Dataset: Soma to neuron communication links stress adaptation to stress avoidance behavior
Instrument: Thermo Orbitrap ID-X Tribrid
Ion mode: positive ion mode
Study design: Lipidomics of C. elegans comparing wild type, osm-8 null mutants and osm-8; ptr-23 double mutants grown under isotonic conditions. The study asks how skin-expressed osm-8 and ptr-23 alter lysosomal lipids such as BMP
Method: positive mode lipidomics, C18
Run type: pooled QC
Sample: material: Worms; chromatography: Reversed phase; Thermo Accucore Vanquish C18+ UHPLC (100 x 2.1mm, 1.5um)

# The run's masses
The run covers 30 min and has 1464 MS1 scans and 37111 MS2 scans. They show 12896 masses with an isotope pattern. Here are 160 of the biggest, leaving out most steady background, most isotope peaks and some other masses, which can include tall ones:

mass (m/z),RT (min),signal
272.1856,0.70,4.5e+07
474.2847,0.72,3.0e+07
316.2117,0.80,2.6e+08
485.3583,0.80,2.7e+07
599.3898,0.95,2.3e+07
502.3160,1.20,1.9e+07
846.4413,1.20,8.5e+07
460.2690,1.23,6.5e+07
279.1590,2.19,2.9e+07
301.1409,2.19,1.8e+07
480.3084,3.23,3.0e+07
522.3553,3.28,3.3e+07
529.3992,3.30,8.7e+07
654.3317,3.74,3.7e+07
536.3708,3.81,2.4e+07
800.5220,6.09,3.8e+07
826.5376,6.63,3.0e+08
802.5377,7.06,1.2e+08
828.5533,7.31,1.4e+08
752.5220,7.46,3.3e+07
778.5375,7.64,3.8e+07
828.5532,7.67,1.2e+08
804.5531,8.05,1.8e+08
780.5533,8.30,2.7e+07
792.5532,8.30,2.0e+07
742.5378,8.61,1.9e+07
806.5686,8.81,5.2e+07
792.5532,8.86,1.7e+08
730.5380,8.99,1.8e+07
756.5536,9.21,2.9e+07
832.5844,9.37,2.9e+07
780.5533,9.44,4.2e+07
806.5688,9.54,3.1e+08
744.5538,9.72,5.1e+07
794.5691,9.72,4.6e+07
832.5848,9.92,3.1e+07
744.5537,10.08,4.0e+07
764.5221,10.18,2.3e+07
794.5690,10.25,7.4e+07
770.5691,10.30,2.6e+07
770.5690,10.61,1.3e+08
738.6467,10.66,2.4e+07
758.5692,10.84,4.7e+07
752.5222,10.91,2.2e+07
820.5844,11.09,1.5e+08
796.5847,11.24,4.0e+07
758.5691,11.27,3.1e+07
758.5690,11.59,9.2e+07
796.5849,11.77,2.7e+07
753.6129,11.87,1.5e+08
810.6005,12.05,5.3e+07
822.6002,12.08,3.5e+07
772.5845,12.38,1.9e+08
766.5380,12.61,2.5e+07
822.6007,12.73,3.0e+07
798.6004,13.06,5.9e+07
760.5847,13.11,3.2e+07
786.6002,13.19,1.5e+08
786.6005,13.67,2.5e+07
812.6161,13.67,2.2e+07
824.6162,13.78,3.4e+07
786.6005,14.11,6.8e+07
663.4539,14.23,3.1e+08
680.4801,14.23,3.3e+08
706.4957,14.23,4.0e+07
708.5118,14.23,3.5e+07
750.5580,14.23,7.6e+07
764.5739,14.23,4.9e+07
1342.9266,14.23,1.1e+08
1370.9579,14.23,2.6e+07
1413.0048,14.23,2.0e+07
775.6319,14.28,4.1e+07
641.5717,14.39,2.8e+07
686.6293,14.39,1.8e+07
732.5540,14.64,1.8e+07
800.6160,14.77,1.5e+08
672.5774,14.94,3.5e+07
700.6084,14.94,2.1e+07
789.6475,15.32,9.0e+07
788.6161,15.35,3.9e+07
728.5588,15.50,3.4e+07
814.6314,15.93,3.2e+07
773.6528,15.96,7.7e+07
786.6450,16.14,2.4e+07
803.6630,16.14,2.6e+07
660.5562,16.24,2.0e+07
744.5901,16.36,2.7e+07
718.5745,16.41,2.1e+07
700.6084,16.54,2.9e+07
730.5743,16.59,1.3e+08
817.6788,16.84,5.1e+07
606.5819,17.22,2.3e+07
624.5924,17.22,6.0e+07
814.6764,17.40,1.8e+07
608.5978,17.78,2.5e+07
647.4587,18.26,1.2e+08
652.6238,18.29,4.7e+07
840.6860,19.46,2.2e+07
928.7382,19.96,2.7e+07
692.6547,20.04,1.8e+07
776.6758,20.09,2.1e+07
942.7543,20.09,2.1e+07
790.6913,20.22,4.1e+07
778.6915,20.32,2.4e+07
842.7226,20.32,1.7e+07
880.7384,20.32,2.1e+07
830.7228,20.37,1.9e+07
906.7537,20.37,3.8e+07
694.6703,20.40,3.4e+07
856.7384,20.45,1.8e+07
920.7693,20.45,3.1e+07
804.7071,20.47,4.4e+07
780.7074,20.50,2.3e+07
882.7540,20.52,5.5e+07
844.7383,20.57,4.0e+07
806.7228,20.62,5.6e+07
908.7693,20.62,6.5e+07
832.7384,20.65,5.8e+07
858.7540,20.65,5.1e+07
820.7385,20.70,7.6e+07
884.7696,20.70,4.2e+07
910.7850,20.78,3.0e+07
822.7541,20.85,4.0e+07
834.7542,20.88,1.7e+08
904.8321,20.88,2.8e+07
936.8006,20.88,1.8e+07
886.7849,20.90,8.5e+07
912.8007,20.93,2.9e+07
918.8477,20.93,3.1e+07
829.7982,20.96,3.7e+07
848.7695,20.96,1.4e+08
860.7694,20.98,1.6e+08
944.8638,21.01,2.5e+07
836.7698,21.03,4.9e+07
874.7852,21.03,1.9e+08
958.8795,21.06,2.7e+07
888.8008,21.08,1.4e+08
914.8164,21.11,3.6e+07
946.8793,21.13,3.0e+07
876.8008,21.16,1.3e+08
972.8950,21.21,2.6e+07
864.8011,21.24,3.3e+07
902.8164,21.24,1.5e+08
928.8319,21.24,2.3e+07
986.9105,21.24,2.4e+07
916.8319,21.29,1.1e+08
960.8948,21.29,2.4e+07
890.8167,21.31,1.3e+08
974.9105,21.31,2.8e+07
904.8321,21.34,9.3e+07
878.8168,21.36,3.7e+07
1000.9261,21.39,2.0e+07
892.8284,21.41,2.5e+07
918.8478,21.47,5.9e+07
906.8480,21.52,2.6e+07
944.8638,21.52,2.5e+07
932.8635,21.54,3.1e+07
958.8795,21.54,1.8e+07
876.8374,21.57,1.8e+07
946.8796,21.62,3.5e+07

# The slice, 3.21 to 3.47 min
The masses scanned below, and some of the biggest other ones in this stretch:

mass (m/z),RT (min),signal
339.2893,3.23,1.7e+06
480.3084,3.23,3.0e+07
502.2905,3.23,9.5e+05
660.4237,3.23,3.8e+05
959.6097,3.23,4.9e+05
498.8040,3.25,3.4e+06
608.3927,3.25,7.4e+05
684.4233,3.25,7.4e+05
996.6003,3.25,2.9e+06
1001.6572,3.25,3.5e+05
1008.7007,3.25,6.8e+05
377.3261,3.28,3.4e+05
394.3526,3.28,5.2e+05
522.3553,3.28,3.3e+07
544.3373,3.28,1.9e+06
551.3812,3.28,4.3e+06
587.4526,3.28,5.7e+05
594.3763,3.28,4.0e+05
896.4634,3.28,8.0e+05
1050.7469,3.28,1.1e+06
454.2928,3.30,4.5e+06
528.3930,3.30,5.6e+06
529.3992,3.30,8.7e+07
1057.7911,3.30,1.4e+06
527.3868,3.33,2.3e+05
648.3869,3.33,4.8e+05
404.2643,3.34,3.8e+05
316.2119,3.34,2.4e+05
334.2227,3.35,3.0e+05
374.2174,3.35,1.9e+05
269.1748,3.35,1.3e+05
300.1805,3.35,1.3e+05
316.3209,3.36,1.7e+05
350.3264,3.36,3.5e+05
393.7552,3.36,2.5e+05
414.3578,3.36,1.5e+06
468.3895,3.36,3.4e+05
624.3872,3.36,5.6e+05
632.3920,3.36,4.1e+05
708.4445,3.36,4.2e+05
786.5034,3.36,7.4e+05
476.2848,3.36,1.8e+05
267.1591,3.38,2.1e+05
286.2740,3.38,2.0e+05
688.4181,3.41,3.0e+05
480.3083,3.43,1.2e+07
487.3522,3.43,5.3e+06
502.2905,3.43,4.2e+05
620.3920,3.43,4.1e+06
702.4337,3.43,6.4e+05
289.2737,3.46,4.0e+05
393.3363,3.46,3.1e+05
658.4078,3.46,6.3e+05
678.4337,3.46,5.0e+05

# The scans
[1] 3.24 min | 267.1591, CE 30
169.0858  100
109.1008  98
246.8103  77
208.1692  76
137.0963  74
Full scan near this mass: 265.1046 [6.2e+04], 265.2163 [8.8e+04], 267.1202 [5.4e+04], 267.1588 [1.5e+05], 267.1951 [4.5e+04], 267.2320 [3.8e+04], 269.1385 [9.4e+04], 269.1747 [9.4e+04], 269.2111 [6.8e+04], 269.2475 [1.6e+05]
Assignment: Best ion formula, uncertain: C15H23O4+.
Peak formulas, by exact mass:
- 109.1008 = C8H13+ loss of C7H10O4
- 137.0963 = C9H13O+ loss of C6H10O3
- 169.0858 = C9H13O3+ loss of C6H10O

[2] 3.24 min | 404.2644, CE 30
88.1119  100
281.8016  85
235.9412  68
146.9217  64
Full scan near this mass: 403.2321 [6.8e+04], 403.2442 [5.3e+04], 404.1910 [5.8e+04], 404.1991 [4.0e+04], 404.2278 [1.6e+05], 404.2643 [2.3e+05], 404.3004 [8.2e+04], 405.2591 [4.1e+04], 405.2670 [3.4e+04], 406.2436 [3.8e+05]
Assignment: Best ion formula, uncertain: C20H38NO7+. A better scan would help confirm this. Much of the strong signal is not assigned to this ion. The spectrum may be mixed.

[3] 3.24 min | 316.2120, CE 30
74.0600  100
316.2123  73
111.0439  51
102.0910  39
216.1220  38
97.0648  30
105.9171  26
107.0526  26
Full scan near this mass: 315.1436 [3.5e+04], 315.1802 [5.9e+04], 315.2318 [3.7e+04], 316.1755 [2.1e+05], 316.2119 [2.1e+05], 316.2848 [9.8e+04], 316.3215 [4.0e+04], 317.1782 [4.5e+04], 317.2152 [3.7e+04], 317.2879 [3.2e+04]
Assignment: Best ion formula, uncertain: C16H30NO5+. The spectrum may be mixed.
Possible structures for C16H29NO5 [M+H]+ (probability):
- 8% COC(=O)CCC(=O)OCCN1C(C)(C)CC(O)CC1(C)C
- 4% COC(=O)CCCCC(=O)OC1CC(C)(C)N(O)C(C)(C)C1
- 4% CC1(C)CC(OCCCC(O)C=CC(=O)O)CC(C)(C)N1O
- 84% not listed
Peak formulas, by exact mass:
- 74.0600 = C3H8NO+
- 97.0648 = C6H9O+
- 102.0910 = C5H12NO+
- 111.0439 = C6H7O2+
- 216.1220 = C10H18NO4+ loss of C6H12O
- 316.2123 = C16H30NO5+ (precursor)

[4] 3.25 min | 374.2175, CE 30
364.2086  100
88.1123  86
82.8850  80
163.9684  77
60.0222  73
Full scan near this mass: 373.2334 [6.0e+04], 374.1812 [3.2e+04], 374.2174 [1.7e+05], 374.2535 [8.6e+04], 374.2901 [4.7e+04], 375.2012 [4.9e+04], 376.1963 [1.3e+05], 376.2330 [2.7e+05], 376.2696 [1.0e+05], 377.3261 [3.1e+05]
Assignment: Best ion formula, uncertain: C18H32NO7+. A better scan would help confirm this. Much of the strong signal is not assigned to this ion.

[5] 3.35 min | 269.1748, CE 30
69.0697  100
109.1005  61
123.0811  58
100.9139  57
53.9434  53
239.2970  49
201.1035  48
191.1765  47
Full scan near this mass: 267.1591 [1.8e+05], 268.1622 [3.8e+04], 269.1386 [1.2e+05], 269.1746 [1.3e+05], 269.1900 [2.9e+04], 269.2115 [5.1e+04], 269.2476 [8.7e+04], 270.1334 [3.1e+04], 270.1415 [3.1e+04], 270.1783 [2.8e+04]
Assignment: The ion is C15H25O4+. A better scan would help confirm this. Much of the strong signal is not assigned to this ion. The spectrum may be mixed.

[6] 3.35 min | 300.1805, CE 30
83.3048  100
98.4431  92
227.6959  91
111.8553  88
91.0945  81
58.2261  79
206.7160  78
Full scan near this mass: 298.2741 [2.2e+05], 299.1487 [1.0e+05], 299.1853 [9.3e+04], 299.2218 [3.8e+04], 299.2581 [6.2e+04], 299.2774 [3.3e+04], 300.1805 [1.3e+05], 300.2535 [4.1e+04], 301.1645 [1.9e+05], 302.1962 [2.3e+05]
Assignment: Best ion formula, uncertain: C15H26NO5+. A better scan would help confirm this. Much of the strong signal is not assigned to this ion.

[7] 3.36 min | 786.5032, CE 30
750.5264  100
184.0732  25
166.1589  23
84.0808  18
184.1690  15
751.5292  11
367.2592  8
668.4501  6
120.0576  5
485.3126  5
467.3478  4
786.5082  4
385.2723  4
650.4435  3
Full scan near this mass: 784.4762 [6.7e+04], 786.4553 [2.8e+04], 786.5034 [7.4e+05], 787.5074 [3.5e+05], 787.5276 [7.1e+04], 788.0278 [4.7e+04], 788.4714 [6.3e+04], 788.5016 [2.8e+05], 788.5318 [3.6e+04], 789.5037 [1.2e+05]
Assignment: Precursor loses HCl to 750.5264. Small ions: 166.1589 C11H20N+, 84.0808 C5H10N+. Formula: undetermined. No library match.

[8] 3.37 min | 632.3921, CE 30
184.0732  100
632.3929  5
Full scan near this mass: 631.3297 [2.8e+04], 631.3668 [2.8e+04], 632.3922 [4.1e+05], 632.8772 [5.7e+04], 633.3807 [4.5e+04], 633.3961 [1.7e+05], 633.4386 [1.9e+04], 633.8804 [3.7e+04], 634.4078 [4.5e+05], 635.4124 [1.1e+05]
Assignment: The ion is C32H59NO9P+. Likely class: Glycerophospholipids.
Peak formulas, by exact mass:
- 184.0732 = C5H15NO4P+
- 632.3929 = C32H59NO9P+ (precursor)

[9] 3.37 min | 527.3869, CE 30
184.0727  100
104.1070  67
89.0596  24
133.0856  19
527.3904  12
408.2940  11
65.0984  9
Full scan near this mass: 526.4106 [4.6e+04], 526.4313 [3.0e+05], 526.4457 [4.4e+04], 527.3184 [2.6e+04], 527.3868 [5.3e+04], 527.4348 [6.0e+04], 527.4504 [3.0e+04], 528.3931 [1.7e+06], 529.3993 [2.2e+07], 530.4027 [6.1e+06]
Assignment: Small ions: 133.0856 C6H13O3+, 104.1070 C5H14NO+, 89.0596 C4H9O2+. Formula: undetermined. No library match. The spectrum may be mixed.

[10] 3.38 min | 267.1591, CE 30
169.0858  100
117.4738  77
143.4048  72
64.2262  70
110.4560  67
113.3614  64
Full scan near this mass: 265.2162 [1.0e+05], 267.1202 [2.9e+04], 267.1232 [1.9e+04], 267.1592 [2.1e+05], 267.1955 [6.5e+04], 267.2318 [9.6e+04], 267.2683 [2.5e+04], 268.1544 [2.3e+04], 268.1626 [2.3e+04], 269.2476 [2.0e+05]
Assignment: The ion is C15H23O4+. A better scan would help confirm this. Much of the strong signal is not assigned to this ion. The spectrum may be mixed.

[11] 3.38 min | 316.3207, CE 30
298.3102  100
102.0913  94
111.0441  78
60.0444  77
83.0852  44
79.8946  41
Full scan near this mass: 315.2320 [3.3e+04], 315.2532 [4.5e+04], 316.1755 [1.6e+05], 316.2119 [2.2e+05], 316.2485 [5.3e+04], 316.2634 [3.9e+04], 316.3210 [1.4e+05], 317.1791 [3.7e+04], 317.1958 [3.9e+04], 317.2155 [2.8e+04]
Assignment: The ion is C19H42NO2+.
Peak formulas, by exact mass:
- 83.0852 = C6H11+
- 298.3102 = C19H40NO+ loss of H2O

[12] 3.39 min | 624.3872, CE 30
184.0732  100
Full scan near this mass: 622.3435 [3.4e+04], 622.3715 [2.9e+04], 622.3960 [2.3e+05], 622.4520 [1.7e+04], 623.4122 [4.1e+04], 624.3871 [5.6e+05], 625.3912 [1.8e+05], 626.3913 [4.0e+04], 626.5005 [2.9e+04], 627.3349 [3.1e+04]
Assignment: Likely the lipid PC 22:1;O2 (C30H59NO10P, [M]+).
Peak formulas, by exact mass:
- 184.0732 = C5H15NO4P+

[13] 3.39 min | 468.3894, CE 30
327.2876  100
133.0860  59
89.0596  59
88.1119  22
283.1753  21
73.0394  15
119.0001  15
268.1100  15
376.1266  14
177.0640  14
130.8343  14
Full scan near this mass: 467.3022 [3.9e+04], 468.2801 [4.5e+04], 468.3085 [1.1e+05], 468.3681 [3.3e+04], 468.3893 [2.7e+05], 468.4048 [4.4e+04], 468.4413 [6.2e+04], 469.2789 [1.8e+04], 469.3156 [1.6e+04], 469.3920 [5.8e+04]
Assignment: The ion is C24H54NO7+. The spectrum may be mixed.

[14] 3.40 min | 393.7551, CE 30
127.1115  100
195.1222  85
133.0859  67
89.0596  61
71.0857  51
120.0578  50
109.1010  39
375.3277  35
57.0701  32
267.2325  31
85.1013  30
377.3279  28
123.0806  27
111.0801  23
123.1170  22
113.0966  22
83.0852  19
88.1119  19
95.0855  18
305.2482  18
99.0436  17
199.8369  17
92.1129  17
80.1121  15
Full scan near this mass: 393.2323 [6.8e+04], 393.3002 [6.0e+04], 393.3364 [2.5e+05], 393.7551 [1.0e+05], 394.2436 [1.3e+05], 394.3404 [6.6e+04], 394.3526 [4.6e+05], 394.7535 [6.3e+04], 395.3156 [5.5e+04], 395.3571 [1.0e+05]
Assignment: Small ions: 133.0859 C6H13O3+, 127.1115 C8H15O+, 123.1170 C9H15+, 123.0806 C8H11O+, 111.0801 C7H11O+, 109.1010 C8H13+, 99.0436 C5H7O2+, 95.0855 C7H11+, 89.0596 C4H9O2+, 88.1119 C5H14N+, 85.1013 C6H13+, 83.0852 C6H11+, 71.0857 C5H11+, 57.0701 C4H9+. Formula: undetermined. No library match. The spectrum may be mixed.

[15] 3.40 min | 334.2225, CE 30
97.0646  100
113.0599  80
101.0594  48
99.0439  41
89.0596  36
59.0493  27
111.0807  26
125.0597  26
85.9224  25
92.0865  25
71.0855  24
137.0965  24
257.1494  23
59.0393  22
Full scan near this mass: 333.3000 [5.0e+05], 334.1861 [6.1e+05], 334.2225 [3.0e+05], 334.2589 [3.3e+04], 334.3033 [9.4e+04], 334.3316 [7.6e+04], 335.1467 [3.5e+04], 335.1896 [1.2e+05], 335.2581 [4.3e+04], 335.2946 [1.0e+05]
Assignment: The ion is C16H32NO6+. A better scan would help confirm this. The spectrum may be mixed.
Peak formulas, by exact mass:
- 59.0493 = C3H7O+
- 71.0855 = C5H11+
- 89.0596 = C4H9O2+
- 97.0646 = C6H9O+
- 99.0439 = C5H7O2+
- 101.0594 = C5H9O2+
- 111.0807 = C7H11O+
- 113.0599 = C6H9O2+
- 125.0597 = C7H9O2+
- 137.0965 = C9H13O+

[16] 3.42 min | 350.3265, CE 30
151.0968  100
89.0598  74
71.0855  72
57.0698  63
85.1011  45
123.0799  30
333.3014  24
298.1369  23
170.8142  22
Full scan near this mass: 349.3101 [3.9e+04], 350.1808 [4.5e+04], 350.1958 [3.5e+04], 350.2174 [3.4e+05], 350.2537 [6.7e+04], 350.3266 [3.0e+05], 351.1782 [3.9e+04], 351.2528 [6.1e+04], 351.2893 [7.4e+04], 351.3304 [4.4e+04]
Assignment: Tentatively 2-[2-(2-tridecoxyethoxy)ethoxy]ethanol, CCCCCCCCCCCCCOCCOCCOCCO or a related isomer (C19H40O4, [M+NH4]+). Likely class: Organooxygen compounds. The spectrum may be mixed.
Peak formulas, by exact mass:
- 57.0698 = C4H9+
- 71.0855 = C5H11+
- 85.1011 = C6H13+
- 123.0799 = C8H11O+
- 151.0968 = C6H15O4+ loss of C13H29N

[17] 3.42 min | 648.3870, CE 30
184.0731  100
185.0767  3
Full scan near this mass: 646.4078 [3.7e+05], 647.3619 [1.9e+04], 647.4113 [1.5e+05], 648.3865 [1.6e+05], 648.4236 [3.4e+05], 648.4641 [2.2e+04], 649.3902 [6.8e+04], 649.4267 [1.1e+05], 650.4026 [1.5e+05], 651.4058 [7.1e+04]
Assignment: A weak lead: PC 24:3;O2, C32H58NO10P, [M+H]+. The spectrum may be mixed.
Peak formulas, by exact mass:
- 184.0731 = C5H15NO4P+

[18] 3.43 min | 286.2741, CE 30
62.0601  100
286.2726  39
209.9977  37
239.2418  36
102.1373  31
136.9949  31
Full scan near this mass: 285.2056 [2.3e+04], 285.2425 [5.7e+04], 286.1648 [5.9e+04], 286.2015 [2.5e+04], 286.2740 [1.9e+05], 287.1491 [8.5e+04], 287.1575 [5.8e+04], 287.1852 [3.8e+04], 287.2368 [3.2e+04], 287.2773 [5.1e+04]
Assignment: [M+H]+ of NAE 15:0, C17H35NO2 (rule-based lipid annotation). Branching and the place of the chain on the backbone are not determined.
Peak formulas, by exact mass:
- 62.0601 = C2H8NO+
- 286.2726 = C17H36NO2+ (precursor)

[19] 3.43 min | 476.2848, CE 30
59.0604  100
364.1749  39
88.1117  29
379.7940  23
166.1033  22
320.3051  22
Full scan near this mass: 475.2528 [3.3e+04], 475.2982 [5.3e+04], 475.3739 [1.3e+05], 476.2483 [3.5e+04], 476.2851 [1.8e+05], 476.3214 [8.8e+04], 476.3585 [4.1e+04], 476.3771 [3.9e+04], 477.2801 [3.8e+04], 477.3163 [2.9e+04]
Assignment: Small ions: 88.1117 C5H14N+, 59.0604 C2H7N2+. Formula: undetermined. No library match. The spectrum may be mixed.

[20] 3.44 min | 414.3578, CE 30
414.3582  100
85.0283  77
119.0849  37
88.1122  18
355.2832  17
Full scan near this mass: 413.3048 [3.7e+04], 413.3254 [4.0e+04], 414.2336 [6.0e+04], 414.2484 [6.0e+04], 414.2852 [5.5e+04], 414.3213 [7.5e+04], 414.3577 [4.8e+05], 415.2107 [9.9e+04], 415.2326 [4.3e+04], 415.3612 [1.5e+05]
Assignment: The ion is C24H48NO4+. Likely class: Fatty Acyls.
Peak formulas, by exact mass:
- 85.0283 = C4H5O2+
- 88.1122 = C5H14N+
- 119.0849 = C9H11+
- 355.2832 = C21H39O4+ loss of C3H9N
- 414.3582 = C24H48NO4+ (precursor)

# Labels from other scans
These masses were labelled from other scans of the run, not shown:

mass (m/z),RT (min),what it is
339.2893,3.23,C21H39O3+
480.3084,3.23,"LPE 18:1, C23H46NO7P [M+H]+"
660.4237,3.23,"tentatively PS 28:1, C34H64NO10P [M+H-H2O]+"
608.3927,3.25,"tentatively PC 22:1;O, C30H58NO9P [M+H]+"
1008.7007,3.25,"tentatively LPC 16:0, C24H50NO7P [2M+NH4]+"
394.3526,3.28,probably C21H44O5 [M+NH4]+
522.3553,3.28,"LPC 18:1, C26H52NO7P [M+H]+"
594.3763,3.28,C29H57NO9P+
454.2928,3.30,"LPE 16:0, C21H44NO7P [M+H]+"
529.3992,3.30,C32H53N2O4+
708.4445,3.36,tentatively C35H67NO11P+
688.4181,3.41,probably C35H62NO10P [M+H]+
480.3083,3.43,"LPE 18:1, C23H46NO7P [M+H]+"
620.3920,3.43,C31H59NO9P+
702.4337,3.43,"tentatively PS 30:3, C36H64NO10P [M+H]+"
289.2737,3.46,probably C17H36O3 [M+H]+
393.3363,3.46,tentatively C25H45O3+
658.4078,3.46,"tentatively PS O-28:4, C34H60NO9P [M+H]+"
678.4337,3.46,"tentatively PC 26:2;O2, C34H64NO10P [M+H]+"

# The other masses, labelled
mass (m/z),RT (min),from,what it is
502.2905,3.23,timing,probably [M+Na]+ of the molecule that gives 480.3084 (LPE 18:1)
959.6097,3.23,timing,probably [2M+H]+ of the molecule that gives 480.3084 (LPE 18:1)
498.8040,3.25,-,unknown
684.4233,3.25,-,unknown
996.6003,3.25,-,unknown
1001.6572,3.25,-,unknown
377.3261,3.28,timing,probably [M+H]+ of the molecule that gives 394.3526 (C21H44O5)
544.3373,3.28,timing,probably [M+Na]+ of the molecule that gives 522.3553 (LPC 18:1)
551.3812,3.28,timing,probably [M+Na]+ of the molecule that gives 529.3992 (C32H52N2O4)
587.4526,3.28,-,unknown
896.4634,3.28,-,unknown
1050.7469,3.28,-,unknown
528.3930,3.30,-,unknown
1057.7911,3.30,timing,probably [2M+H]+ of the molecule that gives 529.3992 (C32H52N2O4)
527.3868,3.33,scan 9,unknown
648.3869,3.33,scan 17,"tentatively PC 24:3;O2, C32H58NO10P [M+H]+ (the spectrum may be mixed)"
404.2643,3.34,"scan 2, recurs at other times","tentatively C20H38NO7+ (the spectrum may be mixed) (perhaps background, or a peak's tail)"
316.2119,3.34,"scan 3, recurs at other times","tentatively C16H30NO5+ (the spectrum may be mixed) (perhaps background, or a peak's tail)"
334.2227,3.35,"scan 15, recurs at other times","probably C16H32NO6+ (the spectrum may be mixed) (perhaps background, or a peak's tail)"
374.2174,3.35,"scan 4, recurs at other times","tentatively C18H32NO7+ (the spectrum may be mixed) (perhaps background, or a peak's tail)"
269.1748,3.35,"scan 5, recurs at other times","probably C15H25O4+ (the spectrum may be mixed) (perhaps background, or a peak's tail)"
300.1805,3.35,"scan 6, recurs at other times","tentatively C15H26NO5+ (the spectrum may be mixed) (perhaps background, or a peak's tail)"
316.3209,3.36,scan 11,C19H42NO2+
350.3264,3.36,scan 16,"tentatively 2-[2-(2-tridecoxyethoxy)ethoxy]ethanol or an isomer, C19H40O4 [M+NH4]+ (the spectrum may be mixed), usually a lab contaminant"
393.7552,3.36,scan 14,unknown
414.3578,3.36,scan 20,C24H48NO4+
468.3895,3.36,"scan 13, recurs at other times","probably C24H54NO7+ (the spectrum may be mixed) (perhaps background, or a peak's tail)"
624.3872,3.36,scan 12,"likely PC 22:1;O2, C30H59NO10P [M]+"
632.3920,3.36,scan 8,C32H59NO9P+
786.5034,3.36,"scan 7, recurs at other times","unknown (perhaps background, or a peak's tail)"
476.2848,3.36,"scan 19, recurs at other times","unknown (perhaps background, or a peak's tail)"
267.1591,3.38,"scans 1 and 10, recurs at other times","tentatively C15H23O4+ (perhaps background, or a peak's tail)"
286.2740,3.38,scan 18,"NAE 15:0, C17H35NO2 [M+H]+"
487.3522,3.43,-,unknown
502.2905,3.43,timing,probably [M+Na]+ of the molecule that gives 480.3083 (LPE 18:1)

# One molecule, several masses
- At 3.23 min, 3 masses probably come from one molecule, LPE 18:1 (C23H46NO7P): 480.3084 [M+H]+, 502.2905 [M+Na]+ and 959.6097 [2M+H]+.
- At 3.28 min, 2 masses probably come from one molecule, LPC 18:1 (C26H52NO7P): 522.3553 [M+H]+ and 544.3373 [M+Na]+.
- At 3.28 min, 2 masses probably come from one molecule, C21H44O5: 394.3526 [M+NH4]+ and 377.3261 [M+H]+.
- At 3.30 min, 3 masses probably come from one molecule, C32H52N2O4: 529.3992 [M+H]+, 551.3812 [M+Na]+ and 1057.7911 [2M+H]+.
- At 3.43 min, 2 masses probably come from one molecule, LPE 18:1 (C23H46NO7P): 480.3083 [M+H]+ and 502.2905 [M+Na]+.